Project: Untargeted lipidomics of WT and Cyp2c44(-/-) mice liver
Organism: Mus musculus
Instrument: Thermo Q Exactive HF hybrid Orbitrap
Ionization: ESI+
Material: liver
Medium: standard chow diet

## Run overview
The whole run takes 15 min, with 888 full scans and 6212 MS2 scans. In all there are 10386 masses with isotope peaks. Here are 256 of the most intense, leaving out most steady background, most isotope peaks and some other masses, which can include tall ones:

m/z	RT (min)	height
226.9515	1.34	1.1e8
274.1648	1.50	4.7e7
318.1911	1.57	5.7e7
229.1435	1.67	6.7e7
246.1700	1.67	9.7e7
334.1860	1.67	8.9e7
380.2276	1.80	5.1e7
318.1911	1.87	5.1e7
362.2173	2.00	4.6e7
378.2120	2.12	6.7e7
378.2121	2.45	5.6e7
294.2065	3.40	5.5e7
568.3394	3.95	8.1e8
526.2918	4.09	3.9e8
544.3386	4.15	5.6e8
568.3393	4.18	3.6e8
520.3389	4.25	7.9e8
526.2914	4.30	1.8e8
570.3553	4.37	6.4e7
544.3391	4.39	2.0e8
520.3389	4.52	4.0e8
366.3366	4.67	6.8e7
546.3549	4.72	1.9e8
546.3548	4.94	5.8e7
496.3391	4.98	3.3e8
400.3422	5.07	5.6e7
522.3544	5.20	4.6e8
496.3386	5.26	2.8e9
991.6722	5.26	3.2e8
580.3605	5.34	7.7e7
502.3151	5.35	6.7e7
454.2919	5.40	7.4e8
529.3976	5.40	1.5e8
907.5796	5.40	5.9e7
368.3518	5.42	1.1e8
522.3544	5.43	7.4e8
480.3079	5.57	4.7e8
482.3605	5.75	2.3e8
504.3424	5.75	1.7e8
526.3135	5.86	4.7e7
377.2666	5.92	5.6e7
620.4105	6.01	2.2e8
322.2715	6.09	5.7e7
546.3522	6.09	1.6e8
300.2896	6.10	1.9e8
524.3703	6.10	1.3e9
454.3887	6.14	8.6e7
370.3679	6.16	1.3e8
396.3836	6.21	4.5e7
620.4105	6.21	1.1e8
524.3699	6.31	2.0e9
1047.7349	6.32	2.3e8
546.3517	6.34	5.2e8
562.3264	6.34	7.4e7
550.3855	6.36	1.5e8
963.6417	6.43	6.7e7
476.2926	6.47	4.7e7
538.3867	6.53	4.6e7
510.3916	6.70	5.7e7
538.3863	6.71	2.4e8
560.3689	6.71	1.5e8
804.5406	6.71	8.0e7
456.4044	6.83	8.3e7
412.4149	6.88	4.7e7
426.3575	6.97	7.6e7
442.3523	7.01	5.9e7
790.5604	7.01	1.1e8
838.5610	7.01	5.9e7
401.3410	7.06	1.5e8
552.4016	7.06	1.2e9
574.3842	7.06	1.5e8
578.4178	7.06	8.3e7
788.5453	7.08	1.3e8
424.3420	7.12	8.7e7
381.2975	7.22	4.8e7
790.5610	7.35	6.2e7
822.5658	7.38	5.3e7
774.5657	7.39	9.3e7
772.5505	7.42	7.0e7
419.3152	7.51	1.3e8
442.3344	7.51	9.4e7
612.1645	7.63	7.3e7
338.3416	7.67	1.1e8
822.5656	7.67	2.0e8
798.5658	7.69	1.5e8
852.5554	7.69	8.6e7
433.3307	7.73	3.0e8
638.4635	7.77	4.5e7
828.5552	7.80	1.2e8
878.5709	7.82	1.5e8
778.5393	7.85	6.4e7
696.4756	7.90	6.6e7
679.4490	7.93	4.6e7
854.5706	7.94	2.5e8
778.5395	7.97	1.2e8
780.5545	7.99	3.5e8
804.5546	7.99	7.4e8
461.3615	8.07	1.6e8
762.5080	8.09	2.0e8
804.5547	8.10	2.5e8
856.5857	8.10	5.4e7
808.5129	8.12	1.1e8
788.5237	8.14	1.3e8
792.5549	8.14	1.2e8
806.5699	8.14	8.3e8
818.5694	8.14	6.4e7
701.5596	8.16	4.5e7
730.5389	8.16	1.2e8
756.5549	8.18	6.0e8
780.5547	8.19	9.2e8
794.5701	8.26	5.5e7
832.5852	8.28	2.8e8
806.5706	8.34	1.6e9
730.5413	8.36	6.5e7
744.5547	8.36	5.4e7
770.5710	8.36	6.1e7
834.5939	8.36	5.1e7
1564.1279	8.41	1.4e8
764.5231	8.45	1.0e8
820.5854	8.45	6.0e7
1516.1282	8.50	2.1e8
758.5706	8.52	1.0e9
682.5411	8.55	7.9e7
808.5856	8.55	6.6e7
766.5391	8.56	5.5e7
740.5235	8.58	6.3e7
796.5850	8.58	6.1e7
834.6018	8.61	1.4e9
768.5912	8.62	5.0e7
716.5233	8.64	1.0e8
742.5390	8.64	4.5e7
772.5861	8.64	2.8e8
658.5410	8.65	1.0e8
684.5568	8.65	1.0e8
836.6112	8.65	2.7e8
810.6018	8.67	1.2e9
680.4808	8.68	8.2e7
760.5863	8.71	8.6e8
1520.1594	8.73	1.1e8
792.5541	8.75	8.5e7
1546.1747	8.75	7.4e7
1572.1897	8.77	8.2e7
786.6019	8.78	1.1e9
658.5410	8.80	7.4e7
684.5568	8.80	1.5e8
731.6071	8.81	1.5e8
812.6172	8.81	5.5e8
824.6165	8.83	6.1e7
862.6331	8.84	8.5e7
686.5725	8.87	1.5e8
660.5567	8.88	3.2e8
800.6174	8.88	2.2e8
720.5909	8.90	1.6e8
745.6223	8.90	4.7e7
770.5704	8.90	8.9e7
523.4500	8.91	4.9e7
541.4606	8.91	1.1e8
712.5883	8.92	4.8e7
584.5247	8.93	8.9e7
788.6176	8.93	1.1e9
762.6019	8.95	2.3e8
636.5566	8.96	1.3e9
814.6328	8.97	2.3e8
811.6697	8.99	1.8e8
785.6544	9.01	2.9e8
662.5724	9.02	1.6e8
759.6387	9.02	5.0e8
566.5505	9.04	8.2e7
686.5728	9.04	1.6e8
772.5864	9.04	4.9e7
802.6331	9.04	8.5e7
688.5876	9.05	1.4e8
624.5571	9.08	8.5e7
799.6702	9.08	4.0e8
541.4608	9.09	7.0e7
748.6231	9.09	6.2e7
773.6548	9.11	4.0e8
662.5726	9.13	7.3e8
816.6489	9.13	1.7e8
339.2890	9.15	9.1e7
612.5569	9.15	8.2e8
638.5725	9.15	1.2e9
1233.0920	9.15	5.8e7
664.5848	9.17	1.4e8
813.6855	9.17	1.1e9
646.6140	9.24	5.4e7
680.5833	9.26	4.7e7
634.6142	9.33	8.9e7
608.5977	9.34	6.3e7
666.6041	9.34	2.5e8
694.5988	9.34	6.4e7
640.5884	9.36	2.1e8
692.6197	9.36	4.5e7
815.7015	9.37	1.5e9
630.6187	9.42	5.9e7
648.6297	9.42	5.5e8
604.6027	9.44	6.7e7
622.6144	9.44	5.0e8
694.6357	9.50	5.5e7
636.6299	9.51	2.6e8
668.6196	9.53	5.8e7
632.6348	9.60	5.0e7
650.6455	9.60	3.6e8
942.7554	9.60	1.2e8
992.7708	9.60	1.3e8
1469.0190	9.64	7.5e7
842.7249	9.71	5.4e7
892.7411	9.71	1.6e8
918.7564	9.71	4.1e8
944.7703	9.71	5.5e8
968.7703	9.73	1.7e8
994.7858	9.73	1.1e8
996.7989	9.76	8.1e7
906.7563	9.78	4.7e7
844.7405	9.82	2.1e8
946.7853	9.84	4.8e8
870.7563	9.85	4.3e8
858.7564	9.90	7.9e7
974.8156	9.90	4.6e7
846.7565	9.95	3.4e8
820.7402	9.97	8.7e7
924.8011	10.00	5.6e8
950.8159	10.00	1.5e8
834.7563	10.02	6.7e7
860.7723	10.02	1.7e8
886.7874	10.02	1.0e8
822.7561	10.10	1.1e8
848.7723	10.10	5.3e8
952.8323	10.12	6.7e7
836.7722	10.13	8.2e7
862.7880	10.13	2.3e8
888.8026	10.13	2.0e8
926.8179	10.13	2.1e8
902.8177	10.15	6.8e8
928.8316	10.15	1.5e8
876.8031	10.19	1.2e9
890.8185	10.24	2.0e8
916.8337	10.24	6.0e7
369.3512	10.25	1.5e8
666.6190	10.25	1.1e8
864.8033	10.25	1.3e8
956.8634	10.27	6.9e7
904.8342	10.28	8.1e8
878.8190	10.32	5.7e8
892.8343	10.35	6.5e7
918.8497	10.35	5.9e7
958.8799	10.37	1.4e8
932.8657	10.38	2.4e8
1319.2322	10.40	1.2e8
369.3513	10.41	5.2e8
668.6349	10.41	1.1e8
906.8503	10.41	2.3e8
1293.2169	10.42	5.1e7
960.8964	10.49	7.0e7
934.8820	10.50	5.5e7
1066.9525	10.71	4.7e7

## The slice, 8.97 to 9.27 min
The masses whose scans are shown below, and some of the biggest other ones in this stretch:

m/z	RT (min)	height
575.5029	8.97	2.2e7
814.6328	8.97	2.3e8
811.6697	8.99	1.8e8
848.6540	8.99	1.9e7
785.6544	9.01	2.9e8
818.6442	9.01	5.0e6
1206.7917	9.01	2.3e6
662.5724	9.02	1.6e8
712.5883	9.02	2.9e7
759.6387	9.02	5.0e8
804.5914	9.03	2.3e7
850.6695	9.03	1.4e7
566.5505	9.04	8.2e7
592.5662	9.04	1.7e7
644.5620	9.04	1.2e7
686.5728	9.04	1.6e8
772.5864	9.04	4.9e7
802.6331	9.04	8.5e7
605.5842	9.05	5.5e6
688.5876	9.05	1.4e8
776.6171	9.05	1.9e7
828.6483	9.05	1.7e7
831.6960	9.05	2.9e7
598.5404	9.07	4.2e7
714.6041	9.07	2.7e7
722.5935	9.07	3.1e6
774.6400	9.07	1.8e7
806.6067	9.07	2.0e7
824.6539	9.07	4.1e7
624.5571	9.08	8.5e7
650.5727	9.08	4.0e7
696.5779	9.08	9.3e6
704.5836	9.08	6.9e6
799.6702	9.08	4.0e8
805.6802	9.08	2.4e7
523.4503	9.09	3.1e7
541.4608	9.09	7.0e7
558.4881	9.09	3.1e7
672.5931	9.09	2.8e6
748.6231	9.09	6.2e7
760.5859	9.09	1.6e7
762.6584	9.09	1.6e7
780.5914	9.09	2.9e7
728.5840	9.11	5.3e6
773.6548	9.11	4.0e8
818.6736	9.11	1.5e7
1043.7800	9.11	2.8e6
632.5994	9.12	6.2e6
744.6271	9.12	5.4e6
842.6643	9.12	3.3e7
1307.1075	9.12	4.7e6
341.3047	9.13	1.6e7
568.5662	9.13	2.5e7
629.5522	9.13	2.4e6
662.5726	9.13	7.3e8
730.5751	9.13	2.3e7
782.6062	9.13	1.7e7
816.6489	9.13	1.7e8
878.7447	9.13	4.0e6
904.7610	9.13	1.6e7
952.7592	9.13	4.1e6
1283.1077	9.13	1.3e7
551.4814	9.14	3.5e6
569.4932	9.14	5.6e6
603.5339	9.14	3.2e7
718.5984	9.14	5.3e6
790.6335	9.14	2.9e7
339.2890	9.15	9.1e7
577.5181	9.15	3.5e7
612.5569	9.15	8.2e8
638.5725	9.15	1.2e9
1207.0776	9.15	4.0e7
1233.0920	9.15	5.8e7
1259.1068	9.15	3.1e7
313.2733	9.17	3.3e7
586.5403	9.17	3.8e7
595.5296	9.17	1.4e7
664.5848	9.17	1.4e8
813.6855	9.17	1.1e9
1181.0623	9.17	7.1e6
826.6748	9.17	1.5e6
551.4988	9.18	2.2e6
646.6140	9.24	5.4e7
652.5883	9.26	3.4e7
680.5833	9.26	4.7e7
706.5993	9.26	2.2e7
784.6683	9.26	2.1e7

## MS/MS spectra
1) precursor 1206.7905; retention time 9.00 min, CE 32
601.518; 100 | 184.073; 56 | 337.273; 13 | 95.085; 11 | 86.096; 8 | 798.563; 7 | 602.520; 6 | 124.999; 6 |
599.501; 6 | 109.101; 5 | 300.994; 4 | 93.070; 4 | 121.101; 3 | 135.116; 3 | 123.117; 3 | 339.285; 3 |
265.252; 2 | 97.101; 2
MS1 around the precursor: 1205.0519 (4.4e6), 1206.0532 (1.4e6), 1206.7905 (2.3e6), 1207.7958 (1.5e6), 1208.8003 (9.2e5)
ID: Ion formula probably C63H118NO16P2+. Much of the strong signal is not assigned to this ion.

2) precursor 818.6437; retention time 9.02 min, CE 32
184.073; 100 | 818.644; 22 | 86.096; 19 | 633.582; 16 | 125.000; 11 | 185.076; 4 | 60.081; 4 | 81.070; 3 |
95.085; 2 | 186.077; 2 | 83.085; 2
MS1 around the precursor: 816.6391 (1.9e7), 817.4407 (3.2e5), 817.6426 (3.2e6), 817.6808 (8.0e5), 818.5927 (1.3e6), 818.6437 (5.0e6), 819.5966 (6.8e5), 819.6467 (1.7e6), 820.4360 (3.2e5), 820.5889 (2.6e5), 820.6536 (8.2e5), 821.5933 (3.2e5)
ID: Ion formula probably C47H90NNaO6P+. This ion alone may not settle the call.

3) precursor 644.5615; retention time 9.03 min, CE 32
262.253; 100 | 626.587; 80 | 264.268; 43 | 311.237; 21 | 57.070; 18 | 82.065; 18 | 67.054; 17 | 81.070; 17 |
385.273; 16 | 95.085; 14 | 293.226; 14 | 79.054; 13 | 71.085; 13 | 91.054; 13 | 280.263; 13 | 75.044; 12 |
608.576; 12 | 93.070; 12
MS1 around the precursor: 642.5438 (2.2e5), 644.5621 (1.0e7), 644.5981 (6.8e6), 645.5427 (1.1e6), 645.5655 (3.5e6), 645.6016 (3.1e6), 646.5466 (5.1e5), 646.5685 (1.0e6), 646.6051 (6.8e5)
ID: Ion formula probably C41H74NO4+.

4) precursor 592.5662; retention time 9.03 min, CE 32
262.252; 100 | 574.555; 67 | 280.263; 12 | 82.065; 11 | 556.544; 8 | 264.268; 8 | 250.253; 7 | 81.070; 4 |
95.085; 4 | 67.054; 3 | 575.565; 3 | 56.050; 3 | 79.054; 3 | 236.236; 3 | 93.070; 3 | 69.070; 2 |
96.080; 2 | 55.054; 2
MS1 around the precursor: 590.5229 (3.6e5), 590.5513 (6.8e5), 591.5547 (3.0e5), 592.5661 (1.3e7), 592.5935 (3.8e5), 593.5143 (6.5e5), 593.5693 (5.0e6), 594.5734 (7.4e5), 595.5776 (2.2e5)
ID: Losses from the precursor: H2O to 574.555. Tentatively the lipid Cer 38:2;O2 (C38H73NO3, [M+H]+).

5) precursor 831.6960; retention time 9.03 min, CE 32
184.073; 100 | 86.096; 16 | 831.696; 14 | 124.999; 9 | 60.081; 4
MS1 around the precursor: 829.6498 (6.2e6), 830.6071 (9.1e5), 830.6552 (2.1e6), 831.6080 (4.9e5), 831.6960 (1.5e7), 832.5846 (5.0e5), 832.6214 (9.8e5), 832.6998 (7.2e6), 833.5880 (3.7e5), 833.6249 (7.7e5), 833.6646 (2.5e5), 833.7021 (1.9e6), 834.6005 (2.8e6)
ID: Ion formula probably C47H96N2O7P+. This ion alone may not settle the call.

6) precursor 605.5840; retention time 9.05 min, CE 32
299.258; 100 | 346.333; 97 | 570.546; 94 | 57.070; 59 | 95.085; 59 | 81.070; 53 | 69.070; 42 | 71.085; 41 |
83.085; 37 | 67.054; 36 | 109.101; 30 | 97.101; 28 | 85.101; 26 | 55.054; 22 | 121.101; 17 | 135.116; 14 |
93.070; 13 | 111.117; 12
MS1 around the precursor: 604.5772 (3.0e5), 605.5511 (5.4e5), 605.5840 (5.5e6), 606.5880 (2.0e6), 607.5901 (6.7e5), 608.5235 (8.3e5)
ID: Losses from the precursor: H2O + NH3 to 570.546. By mass alone: 95.085 C7H11+, 81.070 C6H9+, 71.085 C5H11+, 69.070 C5H9+, 57.070 C4H9+. Formula: undetermined. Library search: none.

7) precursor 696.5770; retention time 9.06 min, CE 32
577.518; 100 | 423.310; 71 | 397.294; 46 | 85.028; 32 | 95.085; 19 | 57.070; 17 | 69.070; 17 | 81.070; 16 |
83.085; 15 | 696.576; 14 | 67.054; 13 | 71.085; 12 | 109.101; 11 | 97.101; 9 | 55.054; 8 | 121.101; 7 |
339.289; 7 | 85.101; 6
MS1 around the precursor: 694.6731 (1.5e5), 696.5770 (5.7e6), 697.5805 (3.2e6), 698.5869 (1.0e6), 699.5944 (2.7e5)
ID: Ion formula probably C41H78NO7+.

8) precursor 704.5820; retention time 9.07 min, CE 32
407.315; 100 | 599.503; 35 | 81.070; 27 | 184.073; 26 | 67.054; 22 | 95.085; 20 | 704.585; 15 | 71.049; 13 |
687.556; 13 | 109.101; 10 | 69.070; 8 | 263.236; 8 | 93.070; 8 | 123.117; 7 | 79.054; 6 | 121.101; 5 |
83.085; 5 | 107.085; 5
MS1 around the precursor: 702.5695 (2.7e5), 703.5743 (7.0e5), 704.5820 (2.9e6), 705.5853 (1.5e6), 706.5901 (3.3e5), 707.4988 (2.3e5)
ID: Losses from the precursor: NH3 to 687.556. Ion formula probably C43H78NO6+.

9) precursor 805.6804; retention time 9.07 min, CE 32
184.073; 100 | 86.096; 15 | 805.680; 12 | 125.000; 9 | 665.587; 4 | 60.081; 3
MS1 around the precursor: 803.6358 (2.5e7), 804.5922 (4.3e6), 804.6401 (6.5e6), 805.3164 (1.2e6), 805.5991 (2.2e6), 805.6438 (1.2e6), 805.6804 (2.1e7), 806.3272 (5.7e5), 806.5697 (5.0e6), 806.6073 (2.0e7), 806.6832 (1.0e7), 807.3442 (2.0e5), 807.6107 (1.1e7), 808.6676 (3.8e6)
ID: Ion formula probably C45H94N2O7P+.

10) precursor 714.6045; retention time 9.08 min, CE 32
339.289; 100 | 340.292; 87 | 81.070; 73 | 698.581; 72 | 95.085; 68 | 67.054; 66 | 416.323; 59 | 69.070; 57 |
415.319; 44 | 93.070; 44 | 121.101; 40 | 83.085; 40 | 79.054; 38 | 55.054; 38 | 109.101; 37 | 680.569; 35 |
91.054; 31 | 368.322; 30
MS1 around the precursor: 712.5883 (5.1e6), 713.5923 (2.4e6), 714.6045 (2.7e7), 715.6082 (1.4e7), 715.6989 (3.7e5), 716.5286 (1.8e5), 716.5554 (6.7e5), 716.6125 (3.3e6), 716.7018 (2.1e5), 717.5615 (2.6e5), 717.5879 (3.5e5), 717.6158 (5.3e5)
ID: Ion C45H80NO5+, likely [M+NH4]+ of C45H76O5; structure open.

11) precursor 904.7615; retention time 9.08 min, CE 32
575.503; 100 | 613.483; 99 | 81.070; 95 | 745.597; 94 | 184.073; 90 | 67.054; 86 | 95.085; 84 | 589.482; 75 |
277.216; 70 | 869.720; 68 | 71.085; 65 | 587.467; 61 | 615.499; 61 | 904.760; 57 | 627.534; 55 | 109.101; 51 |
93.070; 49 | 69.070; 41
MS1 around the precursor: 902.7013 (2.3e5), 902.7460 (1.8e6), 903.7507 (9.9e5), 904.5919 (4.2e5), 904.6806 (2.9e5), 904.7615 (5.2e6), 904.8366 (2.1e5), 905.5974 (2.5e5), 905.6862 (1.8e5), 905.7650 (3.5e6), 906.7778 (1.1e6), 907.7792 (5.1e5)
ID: Losses from the precursor: H2O + NH3 to 869.720. By mass alone: 109.101 C8H13+, 95.085 C7H11+, 81.070 C6H9+, 71.085 C5H11+, 67.054 C5H7+. Formula: undetermined. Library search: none.

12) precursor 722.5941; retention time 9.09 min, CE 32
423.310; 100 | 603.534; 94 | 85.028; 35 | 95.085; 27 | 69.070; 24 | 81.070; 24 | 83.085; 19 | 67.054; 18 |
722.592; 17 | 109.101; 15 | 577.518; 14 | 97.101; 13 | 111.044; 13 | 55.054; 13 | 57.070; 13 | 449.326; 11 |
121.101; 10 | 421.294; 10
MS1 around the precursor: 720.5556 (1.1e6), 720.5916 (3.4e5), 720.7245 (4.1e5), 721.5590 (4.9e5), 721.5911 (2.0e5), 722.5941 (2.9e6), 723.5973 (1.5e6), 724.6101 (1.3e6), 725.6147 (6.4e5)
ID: Ion formula probably C43H80NO7+.

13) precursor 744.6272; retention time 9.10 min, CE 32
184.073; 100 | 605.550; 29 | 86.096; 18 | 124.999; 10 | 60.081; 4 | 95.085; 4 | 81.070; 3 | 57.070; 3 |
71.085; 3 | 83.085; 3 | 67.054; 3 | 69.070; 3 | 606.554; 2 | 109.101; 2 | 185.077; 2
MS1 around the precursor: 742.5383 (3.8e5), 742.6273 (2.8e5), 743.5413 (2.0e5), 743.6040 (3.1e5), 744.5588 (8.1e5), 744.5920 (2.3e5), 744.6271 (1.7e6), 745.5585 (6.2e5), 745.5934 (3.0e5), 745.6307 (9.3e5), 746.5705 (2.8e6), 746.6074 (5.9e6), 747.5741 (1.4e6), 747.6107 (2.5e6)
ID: Ion formula probably C43H87NO6P+.
Structure candidates for C43H87NO6P [M]+, most likely first:
CCCCCCCCCCCCCCCCCC(=O)C(COP(=O)(O)OCC[N+](C)(C)C)C(=O)CCCCCCCCCCCCCCCCC, p=0.12
other, p=0.88

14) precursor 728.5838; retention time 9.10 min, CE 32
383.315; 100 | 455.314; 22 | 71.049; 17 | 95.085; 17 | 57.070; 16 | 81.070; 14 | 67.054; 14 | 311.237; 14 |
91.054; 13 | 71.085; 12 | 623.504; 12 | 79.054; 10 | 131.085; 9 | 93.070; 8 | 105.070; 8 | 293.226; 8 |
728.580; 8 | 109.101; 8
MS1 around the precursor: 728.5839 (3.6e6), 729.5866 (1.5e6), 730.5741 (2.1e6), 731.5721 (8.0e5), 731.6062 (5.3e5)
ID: Ion formula probably C45H78NO6+.

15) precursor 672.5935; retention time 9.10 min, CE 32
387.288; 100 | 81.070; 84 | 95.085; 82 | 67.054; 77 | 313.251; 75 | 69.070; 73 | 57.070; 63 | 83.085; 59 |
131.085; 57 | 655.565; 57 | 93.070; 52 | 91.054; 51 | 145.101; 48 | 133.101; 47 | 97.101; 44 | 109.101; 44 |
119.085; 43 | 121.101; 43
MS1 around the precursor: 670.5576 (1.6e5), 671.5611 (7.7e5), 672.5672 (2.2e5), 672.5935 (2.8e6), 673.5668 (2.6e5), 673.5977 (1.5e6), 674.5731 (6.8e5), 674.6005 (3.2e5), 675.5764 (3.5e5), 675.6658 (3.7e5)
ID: Losses from the precursor: NH3 to 655.565. Ion formula probably C43H78NO4+.

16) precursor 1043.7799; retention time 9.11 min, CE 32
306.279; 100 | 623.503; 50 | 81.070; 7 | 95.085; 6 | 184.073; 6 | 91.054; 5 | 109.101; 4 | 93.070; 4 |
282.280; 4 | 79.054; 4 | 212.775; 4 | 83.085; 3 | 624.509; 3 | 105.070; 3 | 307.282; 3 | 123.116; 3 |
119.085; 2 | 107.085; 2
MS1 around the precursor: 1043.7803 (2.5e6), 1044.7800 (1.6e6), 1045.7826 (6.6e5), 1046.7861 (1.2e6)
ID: Ion C61H108N2O9P+, likely [M+NH4]+ of C61H104NO9P; structure open.
Structure candidates for C61H104NO9P [M+NH4]+, most likely first:
CCC=CCC=CCC=CCC=CCC=CCC=CCCC(=O)OC(COC(=O)CCCCCCCCCCCCCCC)COP(=O)(O)OCCNC(=O)CCCCCCCC=CCC=CCCCCC, p=0.09
CCC=CCC=CCC=CCC=CCC=CCC=CCCC(=O)OCC(COP(=O)(O)OCCNC(=O)CCCCCCCC=CCC=CCCCCC)OC(=O)CCCCCCCCCCCCCCC, p=0.04
other, p=0.87

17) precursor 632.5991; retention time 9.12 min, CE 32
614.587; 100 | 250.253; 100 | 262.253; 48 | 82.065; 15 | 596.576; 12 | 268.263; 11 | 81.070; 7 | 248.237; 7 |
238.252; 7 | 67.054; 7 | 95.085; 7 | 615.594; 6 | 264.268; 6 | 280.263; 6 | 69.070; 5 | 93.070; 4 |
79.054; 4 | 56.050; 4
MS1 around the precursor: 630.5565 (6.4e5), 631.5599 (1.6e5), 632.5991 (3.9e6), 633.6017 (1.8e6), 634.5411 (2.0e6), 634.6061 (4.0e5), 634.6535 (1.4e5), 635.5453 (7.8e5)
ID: Losses from the precursor: H2O to 614.587, 2 H2O to 596.576. Tentatively the lipid Cer 41:3;O2 (C41H77NO3, [M+H]+).

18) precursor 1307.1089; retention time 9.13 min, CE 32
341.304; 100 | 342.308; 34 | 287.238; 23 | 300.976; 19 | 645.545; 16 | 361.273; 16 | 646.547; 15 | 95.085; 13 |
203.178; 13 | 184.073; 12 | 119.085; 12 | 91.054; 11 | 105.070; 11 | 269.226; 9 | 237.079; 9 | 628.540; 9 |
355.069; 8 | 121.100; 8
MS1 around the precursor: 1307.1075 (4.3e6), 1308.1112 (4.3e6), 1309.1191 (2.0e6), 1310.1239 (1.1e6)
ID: Ion formula probably C82H148NO10+.

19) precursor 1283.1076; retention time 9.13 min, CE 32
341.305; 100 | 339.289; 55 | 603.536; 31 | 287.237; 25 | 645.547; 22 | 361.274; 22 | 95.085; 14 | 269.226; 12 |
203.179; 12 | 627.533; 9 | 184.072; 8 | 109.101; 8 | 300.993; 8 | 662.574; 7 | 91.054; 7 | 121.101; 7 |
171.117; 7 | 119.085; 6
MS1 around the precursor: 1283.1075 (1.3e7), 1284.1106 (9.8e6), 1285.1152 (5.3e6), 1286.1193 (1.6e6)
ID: Ion formula probably C80H148NO10+.

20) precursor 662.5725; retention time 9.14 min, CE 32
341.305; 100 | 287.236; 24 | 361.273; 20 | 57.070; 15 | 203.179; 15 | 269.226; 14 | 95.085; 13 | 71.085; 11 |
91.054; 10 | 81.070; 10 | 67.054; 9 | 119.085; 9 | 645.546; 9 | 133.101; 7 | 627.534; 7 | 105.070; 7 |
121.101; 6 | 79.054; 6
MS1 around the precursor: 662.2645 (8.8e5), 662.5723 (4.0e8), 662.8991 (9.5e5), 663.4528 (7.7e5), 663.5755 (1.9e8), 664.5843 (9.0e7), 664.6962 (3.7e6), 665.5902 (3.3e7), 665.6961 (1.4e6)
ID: The fragments point to diacylglycerol: DG 18:0_20:4, C41H72O5, [M+NH4]+.

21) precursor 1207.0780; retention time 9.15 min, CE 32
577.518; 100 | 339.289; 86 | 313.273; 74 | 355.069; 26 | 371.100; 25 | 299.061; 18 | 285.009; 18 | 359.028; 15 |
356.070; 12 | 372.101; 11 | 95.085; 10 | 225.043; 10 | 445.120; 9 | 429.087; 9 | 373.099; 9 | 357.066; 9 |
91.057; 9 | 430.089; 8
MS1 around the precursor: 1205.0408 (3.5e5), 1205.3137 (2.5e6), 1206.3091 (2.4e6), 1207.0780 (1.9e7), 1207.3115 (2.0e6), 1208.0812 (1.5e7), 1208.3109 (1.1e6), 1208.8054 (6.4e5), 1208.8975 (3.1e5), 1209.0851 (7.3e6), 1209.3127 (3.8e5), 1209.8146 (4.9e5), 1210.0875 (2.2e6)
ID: Ion formula C74H144NO10+; adduct and structure open. This ion alone may not settle the call.

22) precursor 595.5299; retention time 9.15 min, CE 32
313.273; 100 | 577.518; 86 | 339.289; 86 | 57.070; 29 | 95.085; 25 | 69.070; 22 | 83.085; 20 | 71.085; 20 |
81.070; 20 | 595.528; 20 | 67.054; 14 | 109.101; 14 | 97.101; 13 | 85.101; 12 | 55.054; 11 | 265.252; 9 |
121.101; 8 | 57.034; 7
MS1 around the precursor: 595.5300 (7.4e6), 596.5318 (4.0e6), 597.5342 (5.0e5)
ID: Losses from the precursor: H2O to 577.518. Ion formula probably C37H71O5+.

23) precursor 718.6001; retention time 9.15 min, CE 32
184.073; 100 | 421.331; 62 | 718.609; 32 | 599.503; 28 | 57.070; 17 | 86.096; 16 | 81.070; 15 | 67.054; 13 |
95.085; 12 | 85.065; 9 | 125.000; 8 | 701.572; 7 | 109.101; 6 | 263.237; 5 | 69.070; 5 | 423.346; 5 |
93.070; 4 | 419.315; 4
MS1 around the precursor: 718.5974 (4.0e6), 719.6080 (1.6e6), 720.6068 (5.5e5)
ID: By mass alone: 95.085 C7H11+, 86.096 C5H12N+, 81.070 C6H9+, 67.054 C5H7+, 57.070 C4H9+. Formula: undetermined. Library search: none.

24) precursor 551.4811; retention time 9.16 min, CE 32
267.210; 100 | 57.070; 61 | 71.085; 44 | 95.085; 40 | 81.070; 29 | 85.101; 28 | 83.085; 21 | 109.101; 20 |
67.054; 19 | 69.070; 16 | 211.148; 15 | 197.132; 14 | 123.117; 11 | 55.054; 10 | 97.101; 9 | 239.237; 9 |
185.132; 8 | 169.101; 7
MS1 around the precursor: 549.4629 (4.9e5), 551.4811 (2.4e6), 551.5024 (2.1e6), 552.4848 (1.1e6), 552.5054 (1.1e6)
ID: Ion formula probably C38H63O2+. This ion alone may not settle the call.

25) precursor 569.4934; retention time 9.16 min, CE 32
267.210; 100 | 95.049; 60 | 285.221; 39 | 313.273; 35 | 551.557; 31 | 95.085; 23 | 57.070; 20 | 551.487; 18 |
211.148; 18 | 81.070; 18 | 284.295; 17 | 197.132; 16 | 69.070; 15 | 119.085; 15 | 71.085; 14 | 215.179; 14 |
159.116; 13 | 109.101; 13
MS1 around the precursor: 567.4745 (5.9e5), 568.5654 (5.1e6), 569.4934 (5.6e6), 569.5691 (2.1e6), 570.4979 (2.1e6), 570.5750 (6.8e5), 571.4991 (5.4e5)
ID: Ion formula probably C38H65O3+.

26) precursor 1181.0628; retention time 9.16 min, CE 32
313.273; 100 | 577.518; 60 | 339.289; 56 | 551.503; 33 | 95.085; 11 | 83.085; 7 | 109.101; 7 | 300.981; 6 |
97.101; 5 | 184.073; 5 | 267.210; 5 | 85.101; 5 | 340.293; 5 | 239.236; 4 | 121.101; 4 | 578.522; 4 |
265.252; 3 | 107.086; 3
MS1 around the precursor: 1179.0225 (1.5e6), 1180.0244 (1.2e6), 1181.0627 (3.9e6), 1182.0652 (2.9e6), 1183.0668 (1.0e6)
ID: By mass alone: 109.101 C8H13+, 97.101 C7H13+, 95.085 C7H11+, 83.085 C6H11+. Formula: undetermined. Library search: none.

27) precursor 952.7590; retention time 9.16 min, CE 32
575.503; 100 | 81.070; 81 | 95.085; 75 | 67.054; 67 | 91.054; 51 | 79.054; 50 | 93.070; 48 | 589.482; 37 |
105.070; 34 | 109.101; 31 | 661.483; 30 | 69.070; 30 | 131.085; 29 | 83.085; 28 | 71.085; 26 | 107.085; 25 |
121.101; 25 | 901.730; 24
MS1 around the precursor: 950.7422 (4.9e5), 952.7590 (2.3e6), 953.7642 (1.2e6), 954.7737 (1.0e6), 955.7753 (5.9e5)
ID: By mass alone: 95.085 C7H11+, 91.054 C7H7+, 81.070 C6H9+, 79.054 C6H7+, 67.054 C5H7+. Commonly read as 91.054 (benzyl or tropylium), though other structures fit. Formula: undetermined. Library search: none.

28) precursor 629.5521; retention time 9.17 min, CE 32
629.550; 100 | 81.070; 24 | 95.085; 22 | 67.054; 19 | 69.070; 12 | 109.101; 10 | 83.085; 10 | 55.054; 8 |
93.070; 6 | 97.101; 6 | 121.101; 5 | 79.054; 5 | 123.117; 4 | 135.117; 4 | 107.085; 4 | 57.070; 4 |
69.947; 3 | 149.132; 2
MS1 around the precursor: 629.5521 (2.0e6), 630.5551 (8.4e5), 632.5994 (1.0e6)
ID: Ion formula probably C41H73O4+.

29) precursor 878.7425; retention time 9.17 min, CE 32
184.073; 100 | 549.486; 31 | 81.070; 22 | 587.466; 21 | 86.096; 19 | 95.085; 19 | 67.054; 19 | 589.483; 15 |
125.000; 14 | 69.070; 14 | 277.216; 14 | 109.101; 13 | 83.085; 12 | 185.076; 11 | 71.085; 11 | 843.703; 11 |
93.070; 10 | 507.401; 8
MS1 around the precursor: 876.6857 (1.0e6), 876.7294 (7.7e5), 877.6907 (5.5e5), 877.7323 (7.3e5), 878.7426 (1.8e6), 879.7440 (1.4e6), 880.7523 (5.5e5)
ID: Losses from the precursor: H2O + NH3 to 843.703. By mass alone: 95.085 C7H11+, 86.096 C5H12N+, 81.070 C6H9+, 69.070 C5H9+, 67.054 C5H7+. Formula: undetermined. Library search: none.

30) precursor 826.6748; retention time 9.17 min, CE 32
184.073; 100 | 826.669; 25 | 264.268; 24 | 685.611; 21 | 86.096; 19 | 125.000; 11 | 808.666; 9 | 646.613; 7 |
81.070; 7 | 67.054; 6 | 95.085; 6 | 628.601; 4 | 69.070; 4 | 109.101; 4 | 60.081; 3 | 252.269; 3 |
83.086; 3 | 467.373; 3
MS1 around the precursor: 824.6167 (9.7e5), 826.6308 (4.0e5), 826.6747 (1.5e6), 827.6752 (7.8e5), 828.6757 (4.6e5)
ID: By mass alone: 95.085 C7H11+, 86.096 C5H12N+, 81.070 C6H9+, 67.054 C5H7+. Formula: undetermined. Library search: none.

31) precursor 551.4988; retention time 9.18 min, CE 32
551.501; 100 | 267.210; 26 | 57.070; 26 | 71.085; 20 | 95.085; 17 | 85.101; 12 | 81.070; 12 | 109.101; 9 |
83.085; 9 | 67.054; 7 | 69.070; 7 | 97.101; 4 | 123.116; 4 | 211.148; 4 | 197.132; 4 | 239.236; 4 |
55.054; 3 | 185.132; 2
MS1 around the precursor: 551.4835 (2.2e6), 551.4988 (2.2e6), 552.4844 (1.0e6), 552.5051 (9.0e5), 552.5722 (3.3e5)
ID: Ion formula probably C35H67O4+.

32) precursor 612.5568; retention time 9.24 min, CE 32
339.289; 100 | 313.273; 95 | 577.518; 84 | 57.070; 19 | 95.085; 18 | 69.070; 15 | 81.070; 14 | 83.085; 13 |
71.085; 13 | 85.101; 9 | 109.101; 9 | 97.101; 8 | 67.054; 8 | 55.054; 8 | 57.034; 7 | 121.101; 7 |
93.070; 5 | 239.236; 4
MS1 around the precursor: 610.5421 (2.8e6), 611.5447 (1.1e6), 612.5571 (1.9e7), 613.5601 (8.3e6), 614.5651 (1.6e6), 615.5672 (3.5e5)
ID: Appears at about the same time as scan 22, and together they fit one molecule, C37H70O5, as [M+H]+ there and [M+NH4]+ here. The fragments point to diacylglycerol: DG 16:0_18:1, C37H70O5, [M+NH4]+. Chain lengths come from the fragments; sn-positions and double-bond positions are open.

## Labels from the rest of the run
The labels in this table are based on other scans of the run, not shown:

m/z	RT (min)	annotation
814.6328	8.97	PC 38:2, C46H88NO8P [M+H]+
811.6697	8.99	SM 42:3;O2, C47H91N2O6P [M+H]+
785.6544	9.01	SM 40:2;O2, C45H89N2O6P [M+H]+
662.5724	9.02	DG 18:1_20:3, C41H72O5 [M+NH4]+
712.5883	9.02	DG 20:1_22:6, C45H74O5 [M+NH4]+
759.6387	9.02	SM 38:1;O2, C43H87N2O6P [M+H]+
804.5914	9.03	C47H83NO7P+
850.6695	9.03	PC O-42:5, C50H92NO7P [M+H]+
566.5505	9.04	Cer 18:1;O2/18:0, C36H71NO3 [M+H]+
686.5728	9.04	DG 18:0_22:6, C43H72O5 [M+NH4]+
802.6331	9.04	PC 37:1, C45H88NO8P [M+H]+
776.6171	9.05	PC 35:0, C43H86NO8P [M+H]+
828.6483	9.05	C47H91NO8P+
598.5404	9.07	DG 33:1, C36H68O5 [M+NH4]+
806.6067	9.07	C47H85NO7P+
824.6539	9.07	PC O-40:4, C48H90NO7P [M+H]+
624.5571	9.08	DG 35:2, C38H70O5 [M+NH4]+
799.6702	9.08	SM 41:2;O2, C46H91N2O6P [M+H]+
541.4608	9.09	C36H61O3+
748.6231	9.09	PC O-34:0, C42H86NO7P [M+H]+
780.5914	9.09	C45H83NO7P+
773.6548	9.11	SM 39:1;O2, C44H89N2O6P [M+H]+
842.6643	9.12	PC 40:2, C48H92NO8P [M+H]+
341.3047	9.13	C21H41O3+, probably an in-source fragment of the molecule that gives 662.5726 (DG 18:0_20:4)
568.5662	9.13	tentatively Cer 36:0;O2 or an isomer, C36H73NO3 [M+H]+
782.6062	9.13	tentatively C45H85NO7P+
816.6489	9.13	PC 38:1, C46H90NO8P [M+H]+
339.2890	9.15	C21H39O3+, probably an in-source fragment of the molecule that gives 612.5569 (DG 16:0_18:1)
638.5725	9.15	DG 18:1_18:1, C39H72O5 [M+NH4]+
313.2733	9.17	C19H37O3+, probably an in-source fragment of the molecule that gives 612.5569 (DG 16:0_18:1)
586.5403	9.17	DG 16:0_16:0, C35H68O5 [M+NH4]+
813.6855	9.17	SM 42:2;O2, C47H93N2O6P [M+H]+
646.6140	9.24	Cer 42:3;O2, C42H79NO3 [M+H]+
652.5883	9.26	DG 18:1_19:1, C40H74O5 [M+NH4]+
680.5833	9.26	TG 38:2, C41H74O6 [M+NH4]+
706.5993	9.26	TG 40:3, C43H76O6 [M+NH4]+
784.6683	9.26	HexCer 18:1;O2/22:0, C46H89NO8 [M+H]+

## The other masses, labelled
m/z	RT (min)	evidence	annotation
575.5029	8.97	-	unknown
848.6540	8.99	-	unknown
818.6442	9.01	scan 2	tentatively C47H90NNaO6P+
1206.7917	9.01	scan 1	tentatively C63H118NO16P2+ (the spectrum may be mixed)
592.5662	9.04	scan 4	tentatively Cer 38:2;O2, C38H73NO3 [M+H]+
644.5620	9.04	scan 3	tentatively C41H74NO4+
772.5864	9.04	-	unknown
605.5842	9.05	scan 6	unknown
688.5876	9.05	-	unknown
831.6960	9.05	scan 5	tentatively C47H96N2O7P+
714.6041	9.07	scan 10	probably C45H76O5 [M+NH4]+
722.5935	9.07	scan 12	tentatively C43H80NO7+
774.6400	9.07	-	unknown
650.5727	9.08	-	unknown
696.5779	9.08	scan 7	tentatively C41H78NO7+
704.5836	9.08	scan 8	tentatively C43H78NO6+
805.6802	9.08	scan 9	tentatively C45H94N2O7P+
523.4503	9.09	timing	probably [M+H-H2O]+ of the molecule that gives 541.4608 (C36H60O3)
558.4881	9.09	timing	probably [M+NH4]+ of the molecule that gives 541.4608 (C36H60O3)
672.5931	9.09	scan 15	tentatively C43H78NO4+
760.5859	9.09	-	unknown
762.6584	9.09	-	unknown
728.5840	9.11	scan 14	tentatively C45H78NO6+
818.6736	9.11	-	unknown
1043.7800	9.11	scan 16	probably C61H104NO9P [M+NH4]+
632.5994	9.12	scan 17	tentatively Cer 41:3;O2, C41H77NO3 [M+H]+
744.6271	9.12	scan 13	tentatively C43H87NO6P+
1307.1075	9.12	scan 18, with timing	probably [2M+NH4]+ of the molecule that gives 662.5726 (DG 18:0_20:4)
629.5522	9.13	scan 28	tentatively C41H73O4+
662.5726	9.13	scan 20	DG 18:0_20:4, C41H72O5 [M+NH4]+
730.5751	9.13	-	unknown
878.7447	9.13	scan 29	unknown
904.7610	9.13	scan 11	unknown
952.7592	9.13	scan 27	unknown
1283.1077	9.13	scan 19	tentatively C80H148NO10+
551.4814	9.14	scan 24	tentatively C38H63O2+
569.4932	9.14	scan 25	tentatively C38H65O3+
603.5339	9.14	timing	probably [M+H-H2O]+ of the molecule that gives 638.5725 (DG 18:1_18:1)
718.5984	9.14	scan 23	unknown
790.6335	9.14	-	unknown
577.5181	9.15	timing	probably [M+H-H2O]+ of the molecule that gives 612.5569 (DG 16:0_18:1)
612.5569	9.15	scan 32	DG 16:0_18:1, C37H70O5 [M+NH4]+
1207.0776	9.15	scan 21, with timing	probably [2M+NH4]+ of the molecule that gives 612.5569 (DG 16:0_18:1)
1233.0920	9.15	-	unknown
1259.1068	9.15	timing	probably [2M+NH4]+ of the molecule that gives 638.5725 (DG 18:1_18:1)
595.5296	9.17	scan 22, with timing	probably [M+H]+ of the molecule that gives 612.5569 (DG 16:0_18:1)
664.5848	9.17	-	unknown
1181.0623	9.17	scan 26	unknown
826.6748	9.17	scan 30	unknown
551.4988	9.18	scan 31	tentatively C35H67O4+

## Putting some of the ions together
- At 9.09 min, 3 masses probably come from one molecule, C36H60O3: 541.4608 [M+H]+, 558.4881 [M+NH4]+ and 523.4503 [M+H-H2O]+.
- At 9.13 min, 3 masses probably come from one molecule, DG 18:0_20:4 (C41H72O5): 662.5726 [M+NH4]+, 1307.1075 [2M+NH4]+ and 341.3047 fragment.
- At 9.15 min, 6 masses probably come from one molecule, DG 16:0_18:1 (C37H70O5): 612.5569 [M+NH4]+, 595.5296 [M+H]+, 577.5181 [M+H-H2O]+, 1207.0776 [2M+NH4]+, 313.2733 fragment and 339.2890 fragment.
- At 9.15 min, 3 masses probably come from one molecule, DG 18:1_18:1 (C39H72O5): 638.5725 [M+NH4]+, 603.5339 [M+H-H2O]+ and 1259.1068 [2M+NH4]+.